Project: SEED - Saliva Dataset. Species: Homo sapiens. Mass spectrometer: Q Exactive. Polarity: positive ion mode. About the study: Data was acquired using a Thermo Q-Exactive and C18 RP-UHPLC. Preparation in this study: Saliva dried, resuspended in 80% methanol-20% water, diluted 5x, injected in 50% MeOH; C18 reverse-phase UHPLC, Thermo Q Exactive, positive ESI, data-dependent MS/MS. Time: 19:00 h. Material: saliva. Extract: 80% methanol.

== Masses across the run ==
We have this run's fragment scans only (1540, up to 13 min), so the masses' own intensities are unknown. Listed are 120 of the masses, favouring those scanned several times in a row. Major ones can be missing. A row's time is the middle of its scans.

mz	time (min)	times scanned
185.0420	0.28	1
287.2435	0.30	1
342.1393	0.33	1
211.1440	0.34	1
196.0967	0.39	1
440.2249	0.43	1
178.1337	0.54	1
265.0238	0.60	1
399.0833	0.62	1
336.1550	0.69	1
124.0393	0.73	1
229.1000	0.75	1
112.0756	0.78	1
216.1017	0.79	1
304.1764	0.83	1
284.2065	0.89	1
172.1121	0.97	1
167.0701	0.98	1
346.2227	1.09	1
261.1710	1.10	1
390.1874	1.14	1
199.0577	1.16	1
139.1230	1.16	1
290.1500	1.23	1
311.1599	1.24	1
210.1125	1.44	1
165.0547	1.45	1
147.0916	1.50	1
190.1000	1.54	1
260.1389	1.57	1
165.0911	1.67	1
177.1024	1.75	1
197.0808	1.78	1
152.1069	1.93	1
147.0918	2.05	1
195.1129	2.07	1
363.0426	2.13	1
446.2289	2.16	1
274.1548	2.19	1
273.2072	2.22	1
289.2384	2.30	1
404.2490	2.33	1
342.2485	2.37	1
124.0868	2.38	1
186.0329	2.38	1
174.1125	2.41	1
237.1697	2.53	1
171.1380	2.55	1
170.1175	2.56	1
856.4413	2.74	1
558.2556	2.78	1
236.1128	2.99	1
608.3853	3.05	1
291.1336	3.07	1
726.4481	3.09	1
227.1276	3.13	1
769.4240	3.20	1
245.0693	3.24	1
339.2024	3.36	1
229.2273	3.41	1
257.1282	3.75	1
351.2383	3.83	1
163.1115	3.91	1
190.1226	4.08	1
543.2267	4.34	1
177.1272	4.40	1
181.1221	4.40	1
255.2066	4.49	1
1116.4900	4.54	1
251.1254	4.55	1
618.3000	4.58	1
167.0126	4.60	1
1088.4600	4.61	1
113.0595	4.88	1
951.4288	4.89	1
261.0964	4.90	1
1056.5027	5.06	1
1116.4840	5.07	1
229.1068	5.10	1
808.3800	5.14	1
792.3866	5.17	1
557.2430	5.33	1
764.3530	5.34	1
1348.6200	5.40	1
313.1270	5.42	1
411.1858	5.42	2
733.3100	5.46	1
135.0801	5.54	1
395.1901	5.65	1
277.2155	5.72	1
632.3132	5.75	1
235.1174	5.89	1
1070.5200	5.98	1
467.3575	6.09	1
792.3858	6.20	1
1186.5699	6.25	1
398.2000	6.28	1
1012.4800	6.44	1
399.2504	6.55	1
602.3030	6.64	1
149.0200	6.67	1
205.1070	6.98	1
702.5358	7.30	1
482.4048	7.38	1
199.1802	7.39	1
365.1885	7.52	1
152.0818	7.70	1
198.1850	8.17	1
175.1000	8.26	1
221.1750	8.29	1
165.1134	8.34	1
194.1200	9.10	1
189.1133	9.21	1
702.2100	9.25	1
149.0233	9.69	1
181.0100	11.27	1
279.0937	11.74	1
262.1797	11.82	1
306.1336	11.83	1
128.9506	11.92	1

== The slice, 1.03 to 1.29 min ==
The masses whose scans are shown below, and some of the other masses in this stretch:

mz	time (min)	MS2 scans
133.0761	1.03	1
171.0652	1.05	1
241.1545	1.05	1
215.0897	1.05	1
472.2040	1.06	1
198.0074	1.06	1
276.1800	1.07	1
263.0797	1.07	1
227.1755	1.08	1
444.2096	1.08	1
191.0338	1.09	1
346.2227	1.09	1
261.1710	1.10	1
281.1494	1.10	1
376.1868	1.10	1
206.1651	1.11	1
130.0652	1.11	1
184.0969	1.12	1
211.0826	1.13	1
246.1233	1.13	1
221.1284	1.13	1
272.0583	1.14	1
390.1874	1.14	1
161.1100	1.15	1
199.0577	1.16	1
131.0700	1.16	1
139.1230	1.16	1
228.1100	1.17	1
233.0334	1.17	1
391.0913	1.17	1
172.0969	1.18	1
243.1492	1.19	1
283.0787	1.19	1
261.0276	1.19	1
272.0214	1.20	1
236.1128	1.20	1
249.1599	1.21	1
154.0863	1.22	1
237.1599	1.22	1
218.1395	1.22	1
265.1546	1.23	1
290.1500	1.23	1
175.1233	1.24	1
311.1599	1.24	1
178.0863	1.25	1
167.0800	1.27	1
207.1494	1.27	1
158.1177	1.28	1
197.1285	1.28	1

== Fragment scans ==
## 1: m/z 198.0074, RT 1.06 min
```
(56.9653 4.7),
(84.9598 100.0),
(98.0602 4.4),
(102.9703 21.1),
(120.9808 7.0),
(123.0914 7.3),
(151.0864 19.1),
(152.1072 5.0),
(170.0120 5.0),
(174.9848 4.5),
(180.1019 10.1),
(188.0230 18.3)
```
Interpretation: No confident match or formula.

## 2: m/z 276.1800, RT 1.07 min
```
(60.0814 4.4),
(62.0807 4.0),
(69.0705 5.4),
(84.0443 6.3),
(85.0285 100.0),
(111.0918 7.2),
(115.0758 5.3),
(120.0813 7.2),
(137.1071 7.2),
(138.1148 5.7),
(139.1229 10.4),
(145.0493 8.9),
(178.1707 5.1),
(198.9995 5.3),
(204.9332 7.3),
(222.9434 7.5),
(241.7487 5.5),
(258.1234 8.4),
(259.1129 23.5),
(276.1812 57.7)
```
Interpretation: Level 3: CAR 6:0;O | C13H25NO5 | [M+H]+. Only the carbons, unsaturation and extra oxygens of the chain are known.
Peaks: 60.0814: C3H10N+; 69.0705: C5H9+; 84.0443: C4H6NO+; 85.0285: C4H5O2+; 115.0758: C6H11O2+; 120.0813: C8H10N+; 145.0493: C6H9O4+; 276.1812: precursor

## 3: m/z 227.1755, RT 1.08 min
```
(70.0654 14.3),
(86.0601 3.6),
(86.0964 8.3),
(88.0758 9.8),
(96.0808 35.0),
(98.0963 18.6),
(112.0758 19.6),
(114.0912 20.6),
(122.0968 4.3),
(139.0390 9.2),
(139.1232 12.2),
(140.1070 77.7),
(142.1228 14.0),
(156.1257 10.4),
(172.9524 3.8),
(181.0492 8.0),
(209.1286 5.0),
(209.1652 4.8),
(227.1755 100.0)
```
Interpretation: Ion formula C12H23N2O2+; adduct and structure open.
Peaks: 70.0654: C4H8N+; 86.0601: C4H8NO+; 86.0964: C5H12N+; 88.0758: C4H10NO+; 96.0808: C6H10N+; 98.0963: C6H12N+; 112.0758: C6H10NO+; 114.0912: C6H12NO+; 122.0968: C8H12N+; 139.1232: C8H15N2+ (C4H8O2 lost); 140.1070: C8H14NO+ (C4H9NO lost); 142.1228: C8H16NO+ (C4H7NO lost); 209.1652: C12H21N2O+ (H2O lost); 227.1755: precursor

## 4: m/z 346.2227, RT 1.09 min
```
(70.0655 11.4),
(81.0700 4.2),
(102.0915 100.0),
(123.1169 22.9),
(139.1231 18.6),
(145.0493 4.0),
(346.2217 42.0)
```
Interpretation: C17H32NO6+; most likely C17H31NO6 as [M+H]+. No structure assigned.
Peaks: 70.0655: C4H8N+; 81.0700: C6H9+; 102.0915: C5H12NO+; 123.1169: C9H15+; 145.0493: C6H9O4+; 346.2217: precursor
Structure candidates for C17H31NO6 [M+H]+, most likely first: 16% CC1(C)CC(OC(=O)CCC(=O)OCCO)CC(C)(C)N1CCO (in silico); 5% CC1(C)CC(OCCOC(=O)CCC(=O)O)CC(C)(C)N1CCO (in silico); 79% something else

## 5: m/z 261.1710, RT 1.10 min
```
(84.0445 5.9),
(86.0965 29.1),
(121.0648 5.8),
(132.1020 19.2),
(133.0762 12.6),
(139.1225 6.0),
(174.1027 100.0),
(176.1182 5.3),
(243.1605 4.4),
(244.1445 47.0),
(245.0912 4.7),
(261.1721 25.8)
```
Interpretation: C14H21N4O+; most likely C14H20N4O as [M+H]+. No structure assigned.
Peaks: 84.0445: C4H6NO+; 86.0965: C5H12N+; 121.0648: C8H9O+; 133.0762: C8H9N2+; 139.1225: C8H15N2+; 174.1027: C10H12N3+ (C4H9NO lost); 176.1182: C10H14N3+ (C4H7NO lost); 243.1605: C14H19N4+ (H2O lost); 244.1445: C14H18N3O+ (NH3 lost); 261.1721: precursor

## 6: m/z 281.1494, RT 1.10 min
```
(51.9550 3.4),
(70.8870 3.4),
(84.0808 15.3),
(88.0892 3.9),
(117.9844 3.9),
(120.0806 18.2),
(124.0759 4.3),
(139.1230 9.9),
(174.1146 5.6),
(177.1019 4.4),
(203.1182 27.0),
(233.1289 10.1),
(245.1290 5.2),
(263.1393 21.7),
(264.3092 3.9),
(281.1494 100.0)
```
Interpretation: Tentative composition C14H21N2O4+. Another ion of the same compound would help confirm this.
Peaks: 84.0808: C5H10N+; 120.0806: C8H10N+; 124.0759: C7H10NO+; 139.1230: C8H15N2+; 174.1146: C11H14N2+•; 177.1019: C10H13N2O+; 203.1182: C12H15N2O+ (C2H6O3 lost); 233.1289: C13H17N2O2+ (CH4O2 lost); 245.1290: C14H17N2O2+ (2 H2O lost); 263.1393: C14H19N2O3+ (H2O lost); 281.1494: precursor

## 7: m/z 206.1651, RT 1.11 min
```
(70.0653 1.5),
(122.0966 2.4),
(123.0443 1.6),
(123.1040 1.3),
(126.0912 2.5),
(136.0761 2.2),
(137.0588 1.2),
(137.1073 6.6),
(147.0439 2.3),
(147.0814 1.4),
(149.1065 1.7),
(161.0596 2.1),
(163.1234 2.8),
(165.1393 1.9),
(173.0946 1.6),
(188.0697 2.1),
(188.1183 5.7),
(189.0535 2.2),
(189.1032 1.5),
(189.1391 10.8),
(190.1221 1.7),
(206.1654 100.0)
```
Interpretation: C12H20N3+; most likely C12H19N3 as [M+H]+. No structure assigned.

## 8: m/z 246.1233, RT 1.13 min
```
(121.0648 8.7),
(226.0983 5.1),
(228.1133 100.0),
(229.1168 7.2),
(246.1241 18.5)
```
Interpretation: C13H16N3O2+; most likely C13H15N3O2 as [M+H]+. No structure assigned.
Peaks: 121.0648: C8H9O+; 228.1133: C13H14N3O+ (H2O lost); 246.1241: precursor

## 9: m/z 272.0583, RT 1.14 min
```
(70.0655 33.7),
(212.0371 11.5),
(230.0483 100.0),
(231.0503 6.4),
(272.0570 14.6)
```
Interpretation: Mass differences fit C2H2O to 230.0483, C2H4O2 to 212.0371. Tentative formulas, best first: C11H14NO5S+, score 0.86. The first would be C11H13NO5S as [M+H]+. Under C11H14NO5S+: peaks explained: 230.0483 C9H12NO4S+, 212.0371 C9H10NO3S+, 70.0655 C4H8N+.

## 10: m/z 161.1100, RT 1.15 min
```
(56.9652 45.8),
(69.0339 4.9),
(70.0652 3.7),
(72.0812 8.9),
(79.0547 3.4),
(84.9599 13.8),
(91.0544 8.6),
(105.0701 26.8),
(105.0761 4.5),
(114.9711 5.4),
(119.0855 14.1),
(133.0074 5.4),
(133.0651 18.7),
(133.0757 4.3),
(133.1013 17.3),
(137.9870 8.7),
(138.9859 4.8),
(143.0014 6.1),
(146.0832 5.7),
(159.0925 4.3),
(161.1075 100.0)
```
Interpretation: Small ions: 72.0812 C4H10N+, 70.0652 C4H8N+.

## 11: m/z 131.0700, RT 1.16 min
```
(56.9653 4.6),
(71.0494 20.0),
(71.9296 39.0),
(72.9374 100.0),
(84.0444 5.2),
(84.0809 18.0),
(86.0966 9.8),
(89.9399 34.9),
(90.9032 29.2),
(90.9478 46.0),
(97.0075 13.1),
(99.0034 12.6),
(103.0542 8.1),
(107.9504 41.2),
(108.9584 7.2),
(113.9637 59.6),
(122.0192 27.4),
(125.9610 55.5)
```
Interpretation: Mass differences fit C2H4O2 to 71.0494. Small ions: 84.0444 C4H6NO+, 71.0494 C4H7O+.

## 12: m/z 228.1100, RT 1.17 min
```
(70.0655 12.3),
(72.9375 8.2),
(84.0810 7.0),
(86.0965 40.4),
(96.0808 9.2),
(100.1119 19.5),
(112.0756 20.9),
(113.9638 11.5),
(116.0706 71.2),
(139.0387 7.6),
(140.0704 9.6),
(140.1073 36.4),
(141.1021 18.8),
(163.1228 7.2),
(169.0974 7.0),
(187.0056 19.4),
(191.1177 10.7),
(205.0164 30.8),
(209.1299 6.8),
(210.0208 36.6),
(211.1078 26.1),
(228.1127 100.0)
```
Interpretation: Small ions: 169.0974 C8H13N2O2+, 163.1228 C10H15N2+, 112.0756 C6H10NO+, 96.0808 C6H10N+, 86.0965 C5H12N+, 84.0810 C5H10N+, 70.0655 C4H8N+. Commonly read as 86.0965 (leucine or isoleucine immonium), 70.0655 (proline immonium), though other structures fit.

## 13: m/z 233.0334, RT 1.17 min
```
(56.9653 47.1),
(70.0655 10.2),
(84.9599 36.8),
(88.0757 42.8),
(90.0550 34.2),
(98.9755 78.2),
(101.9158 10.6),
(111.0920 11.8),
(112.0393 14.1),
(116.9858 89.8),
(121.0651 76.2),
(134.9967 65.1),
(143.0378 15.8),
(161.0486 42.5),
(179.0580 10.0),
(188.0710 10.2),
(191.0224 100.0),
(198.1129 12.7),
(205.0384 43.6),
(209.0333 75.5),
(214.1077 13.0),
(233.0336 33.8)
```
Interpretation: Mass differences fit CO to 205.0384, C2H2O to 191.0224. Small ions: 112.0393 C5H6NO2+, 90.0550 C3H8NO2+, 70.0655 C4H8N+.

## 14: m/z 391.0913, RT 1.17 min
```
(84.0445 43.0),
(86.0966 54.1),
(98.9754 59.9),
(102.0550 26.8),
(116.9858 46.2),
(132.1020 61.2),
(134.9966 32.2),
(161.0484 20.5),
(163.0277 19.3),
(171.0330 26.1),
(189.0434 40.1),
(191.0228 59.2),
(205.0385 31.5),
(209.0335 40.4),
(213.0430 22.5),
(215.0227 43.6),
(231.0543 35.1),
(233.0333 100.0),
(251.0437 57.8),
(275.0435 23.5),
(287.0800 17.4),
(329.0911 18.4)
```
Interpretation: Small ions: 132.1020 C6H14NO2+, 102.0550 C4H8NO2+, 86.0966 C5H12N+, 84.0445 C4H6NO+. Commonly read as 86.0966 (leucine or isoleucine immonium), 84.0445 (glutamate or glutamine fragment), though other structures fit. Tentative formulas, best first: C13H19N4O8S+, score 0.42.

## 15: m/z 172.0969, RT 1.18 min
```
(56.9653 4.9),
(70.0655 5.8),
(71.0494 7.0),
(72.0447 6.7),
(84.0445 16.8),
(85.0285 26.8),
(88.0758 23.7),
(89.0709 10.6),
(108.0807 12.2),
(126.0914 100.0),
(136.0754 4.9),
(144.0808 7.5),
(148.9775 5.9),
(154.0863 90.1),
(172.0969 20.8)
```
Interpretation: Ion formula C8H14NO3+; adduct and structure open.
Peaks: 70.0655: C4H8N+; 71.0494: C4H7O+; 72.0447: C3H6NO+; 84.0445: C4H6NO+ (C4H8O2 lost); 85.0285: C4H5O2+ (C4H9NO lost); 88.0758: C4H10NO+ (C4H4O2 lost); 108.0807: C7H10N+ (CH2O2 + H2O lost); 126.0914: C7H12NO+ (CH2O2 lost); 136.0754: C8H10NO+ (2 H2O lost); 154.0863: C8H12NO2+ (H2O lost); 172.0969: precursor

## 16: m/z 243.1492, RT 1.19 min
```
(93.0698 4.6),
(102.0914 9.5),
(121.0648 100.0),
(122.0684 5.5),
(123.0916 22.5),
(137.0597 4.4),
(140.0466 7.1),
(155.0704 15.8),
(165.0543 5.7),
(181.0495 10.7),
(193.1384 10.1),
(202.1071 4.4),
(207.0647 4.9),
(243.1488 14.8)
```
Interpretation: Tentative composition C15H19N2O+. This spectrum alone may not be enough to confirm it.
Peaks: 93.0698: C7H9+; 102.0914: C5H12NO+; 121.0648: C8H9O+; 123.0916: C7H11N2+; 243.1488: precursor

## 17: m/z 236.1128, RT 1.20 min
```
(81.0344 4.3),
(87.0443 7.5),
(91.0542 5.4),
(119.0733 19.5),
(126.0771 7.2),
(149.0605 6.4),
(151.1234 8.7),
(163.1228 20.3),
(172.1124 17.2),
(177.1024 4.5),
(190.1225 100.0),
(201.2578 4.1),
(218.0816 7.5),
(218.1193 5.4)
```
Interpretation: Small ions: 87.0443 C4H7O2+.

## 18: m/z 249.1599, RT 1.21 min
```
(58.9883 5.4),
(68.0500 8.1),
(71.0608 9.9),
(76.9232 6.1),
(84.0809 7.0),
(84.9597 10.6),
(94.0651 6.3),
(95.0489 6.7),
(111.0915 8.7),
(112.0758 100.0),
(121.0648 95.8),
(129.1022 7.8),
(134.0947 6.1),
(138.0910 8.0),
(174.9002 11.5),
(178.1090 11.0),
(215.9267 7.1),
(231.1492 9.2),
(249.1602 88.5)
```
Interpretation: C14H21N2O2+; most likely C14H20N2O2 as [M+H]+. No structure assigned.
Peaks: 68.0500: C4H6N+; 71.0608: C3H7N2+; 84.0809: C5H10N+; 94.0651: C6H8N+; 95.0489: C6H7O+; 111.0915: C6H11N2+; 112.0758: C6H10NO+; 121.0648: C8H9O+; 129.1022: C6H13N2O+; 138.0910: C8H12NO+; 231.1492: C14H19N2O+ (H2O lost); 249.1602: precursor
Structure candidates for C14H20N2O2 [M+H]+, most likely first: 26% N-[(4-methoxyphenyl)methyl]piperidine-4-carboxamide, COc1ccc(CNC(=O)C2CCNCC2)cc1; 74% something else

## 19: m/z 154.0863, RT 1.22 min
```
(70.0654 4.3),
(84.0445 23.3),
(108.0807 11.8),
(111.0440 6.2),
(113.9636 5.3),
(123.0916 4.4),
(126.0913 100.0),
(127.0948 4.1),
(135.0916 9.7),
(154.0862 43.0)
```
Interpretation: Ion formula C8H12NO2+; adduct and structure open.
Peaks: 70.0654: C4H8N+ (C4H4O2 lost); 84.0445: C4H6NO+ (C4H6O lost); 108.0807: C7H10N+ (CH2O2 lost); 111.0440: C6H7O2+ (C2H5N lost); 126.0913: C7H12NO+ (CO lost); 154.0862: precursor

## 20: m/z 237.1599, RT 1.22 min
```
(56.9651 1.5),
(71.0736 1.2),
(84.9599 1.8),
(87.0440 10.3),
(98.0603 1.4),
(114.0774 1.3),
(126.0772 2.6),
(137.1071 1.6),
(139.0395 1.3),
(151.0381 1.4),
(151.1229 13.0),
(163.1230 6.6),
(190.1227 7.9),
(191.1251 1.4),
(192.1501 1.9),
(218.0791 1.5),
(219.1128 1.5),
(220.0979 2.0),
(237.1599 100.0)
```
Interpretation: Tentative composition C13H21N2O2+.
Peaks: 87.0440: C4H7O2+; 98.0603: C5H8NO+; 137.1071: C8H13N2+; 151.1229: C9H15N2+ (C4H6O2 lost); 163.1230: C10H15N2+ (C3H6O2 lost); 190.1227: C12H16NO+ (CH5NO lost); 237.1599: precursor

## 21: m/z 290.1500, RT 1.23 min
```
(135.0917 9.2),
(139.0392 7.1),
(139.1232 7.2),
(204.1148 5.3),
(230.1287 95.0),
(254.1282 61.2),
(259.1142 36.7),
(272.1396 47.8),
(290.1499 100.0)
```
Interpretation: C15H20N3O3+; most likely C15H19N3O3 as [M+H]+. No structure assigned.
Peaks: 135.0917: C8H11N2+; 139.0392: C7H7O3+; 139.1232: C8H15N2+; 230.1287: C13H16N3O+ (C2H4O2 lost); 254.1282: C15H16N3O+ (2 H2O lost); 272.1396: C15H18N3O2+ (H2O lost); 290.1499: precursor
Structure candidates for C15H19N3O3 [M+H]+, most likely first: 14% 2-[3-acetamido-N-(2-cyanoethyl)anilino]ethyl acetate, CC(=O)Nc1cccc(N(CCC#N)CCOC(C)=O)c1; 86% something else

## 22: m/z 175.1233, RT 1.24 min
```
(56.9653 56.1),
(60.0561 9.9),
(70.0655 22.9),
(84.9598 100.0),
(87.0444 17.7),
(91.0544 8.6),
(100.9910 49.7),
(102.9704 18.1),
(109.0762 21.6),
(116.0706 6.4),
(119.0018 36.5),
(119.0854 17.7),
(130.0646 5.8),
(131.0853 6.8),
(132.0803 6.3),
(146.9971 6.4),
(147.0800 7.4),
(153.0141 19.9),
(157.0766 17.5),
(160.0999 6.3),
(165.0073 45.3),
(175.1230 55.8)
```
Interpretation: Small ions: 132.0803 C9H10N+, 131.0853 C10H11+, 130.0646 C9H8N+, 119.0854 C9H11+, 109.0762 C6H9N2+, 91.0544 C7H7+, 70.0655 C4H8N+. Commonly read as 70.0655 (proline immonium), though other structures fit.

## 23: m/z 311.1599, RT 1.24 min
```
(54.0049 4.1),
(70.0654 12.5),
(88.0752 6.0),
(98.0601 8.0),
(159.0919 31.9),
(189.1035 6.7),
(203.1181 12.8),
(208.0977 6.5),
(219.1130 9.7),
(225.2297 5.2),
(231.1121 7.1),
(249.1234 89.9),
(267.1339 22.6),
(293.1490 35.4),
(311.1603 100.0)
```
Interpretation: C15H23N2O5+; most likely C15H22N2O5 as [M+H]+. No structure assigned.
Peaks: 70.0654: C4H8N+; 88.0752: C4H10NO+; 98.0601: C5H8NO+; 159.0919: C10H11N2+; 203.1181: C12H15N2O+; 208.0977: C11H14NO3+; 219.1130: C12H15N2O2+ (C3H8O3 lost); 231.1121: C13H15N2O2+; 249.1234: C13H17N2O3+ (C2H6O2 lost); 267.1339: C13H19N2O4+ (C2H4O lost); 293.1490: C15H21N2O4+ (H2O lost); 311.1603: precursor
Structure candidates for C15H22N2O5 [M+H]+, most likely first: 17% CN(C)c1ccc(C=NC2C(O)OC(CO)C(O)C2O)cc1; 83% something else

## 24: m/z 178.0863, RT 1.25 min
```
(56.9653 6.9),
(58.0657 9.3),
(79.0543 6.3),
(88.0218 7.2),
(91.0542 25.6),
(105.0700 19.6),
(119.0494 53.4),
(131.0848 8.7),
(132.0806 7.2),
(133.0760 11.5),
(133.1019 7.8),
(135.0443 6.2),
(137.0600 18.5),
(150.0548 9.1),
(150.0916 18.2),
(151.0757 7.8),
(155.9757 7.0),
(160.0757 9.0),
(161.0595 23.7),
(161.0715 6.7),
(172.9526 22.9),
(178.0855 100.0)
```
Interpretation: Ion formula C10H12NO2+; adduct and structure open.
Peaks: 58.0657: C3H8N+; 79.0543: C6H7+ (C4H5NO2 lost); 91.0542: C7H7+ (C3H5NO2 lost); 105.0700: C8H9+ (C2H3NO2 lost); 119.0494: C8H7O+ (C2H5NO lost); 132.0806: C9H10N+ (CH2O2 lost); 135.0443: C8H7O2+ (C2H5N lost); 137.0600: C8H9O2+ (C2H3N lost); 150.0548: C8H8NO2+ (C2H4 lost); 150.0916: C9H12NO+ (CO lost); 151.0757: C9H11O2+ (HCN lost); 160.0757: C10H10NO+ (H2O lost); 161.0595: C10H9O2+ (NH3 lost); 178.0855: precursor

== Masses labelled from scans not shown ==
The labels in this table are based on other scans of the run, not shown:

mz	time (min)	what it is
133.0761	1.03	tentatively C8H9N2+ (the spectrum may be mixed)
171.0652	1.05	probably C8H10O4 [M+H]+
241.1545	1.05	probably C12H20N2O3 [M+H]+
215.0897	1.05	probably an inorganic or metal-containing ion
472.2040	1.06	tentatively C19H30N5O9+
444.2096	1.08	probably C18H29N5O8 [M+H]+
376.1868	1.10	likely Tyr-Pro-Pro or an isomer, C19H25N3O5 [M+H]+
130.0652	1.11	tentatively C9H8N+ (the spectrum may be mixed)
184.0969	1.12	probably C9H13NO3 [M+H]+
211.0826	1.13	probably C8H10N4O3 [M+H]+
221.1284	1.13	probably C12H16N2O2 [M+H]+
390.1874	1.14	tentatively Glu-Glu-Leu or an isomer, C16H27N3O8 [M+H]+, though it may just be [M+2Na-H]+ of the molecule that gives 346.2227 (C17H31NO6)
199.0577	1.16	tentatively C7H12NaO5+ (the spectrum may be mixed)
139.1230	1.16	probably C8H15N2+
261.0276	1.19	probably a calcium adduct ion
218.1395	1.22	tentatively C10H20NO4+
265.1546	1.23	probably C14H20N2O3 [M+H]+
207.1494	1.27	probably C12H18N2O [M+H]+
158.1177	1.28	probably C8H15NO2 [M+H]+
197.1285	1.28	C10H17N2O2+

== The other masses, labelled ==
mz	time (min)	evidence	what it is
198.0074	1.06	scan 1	unlabelled
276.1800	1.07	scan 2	CAR 6:0;O, C13H25NO5 [M+H]+
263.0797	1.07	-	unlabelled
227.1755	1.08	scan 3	C12H23N2O2+
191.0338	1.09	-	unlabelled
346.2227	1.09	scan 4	probably C17H31NO6 [M+H]+
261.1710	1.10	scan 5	probably C14H20N4O [M+H]+
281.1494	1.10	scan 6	tentatively C14H21N2O4+
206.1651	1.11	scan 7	probably C12H19N3 [M+H]+
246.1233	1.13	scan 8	probably C13H15N3O2 [M+H]+
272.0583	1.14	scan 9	unlabelled
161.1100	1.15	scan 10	unlabelled
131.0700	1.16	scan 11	unlabelled
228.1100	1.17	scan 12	unlabelled
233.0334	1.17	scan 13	unlabelled
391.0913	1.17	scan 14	unlabelled
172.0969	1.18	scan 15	C8H14NO3+
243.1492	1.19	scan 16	tentatively C15H19N2O+
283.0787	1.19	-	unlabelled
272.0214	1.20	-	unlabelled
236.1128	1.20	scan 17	unlabelled
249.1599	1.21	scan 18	probably C14H20N2O2 [M+H]+
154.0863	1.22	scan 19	C8H12NO2+
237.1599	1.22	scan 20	tentatively C13H21N2O2+
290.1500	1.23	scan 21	probably C15H19N3O3 [M+H]+
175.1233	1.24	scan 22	unlabelled
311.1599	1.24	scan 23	probably C15H22N2O5 [M+H]+
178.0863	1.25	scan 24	C10H12NO2+
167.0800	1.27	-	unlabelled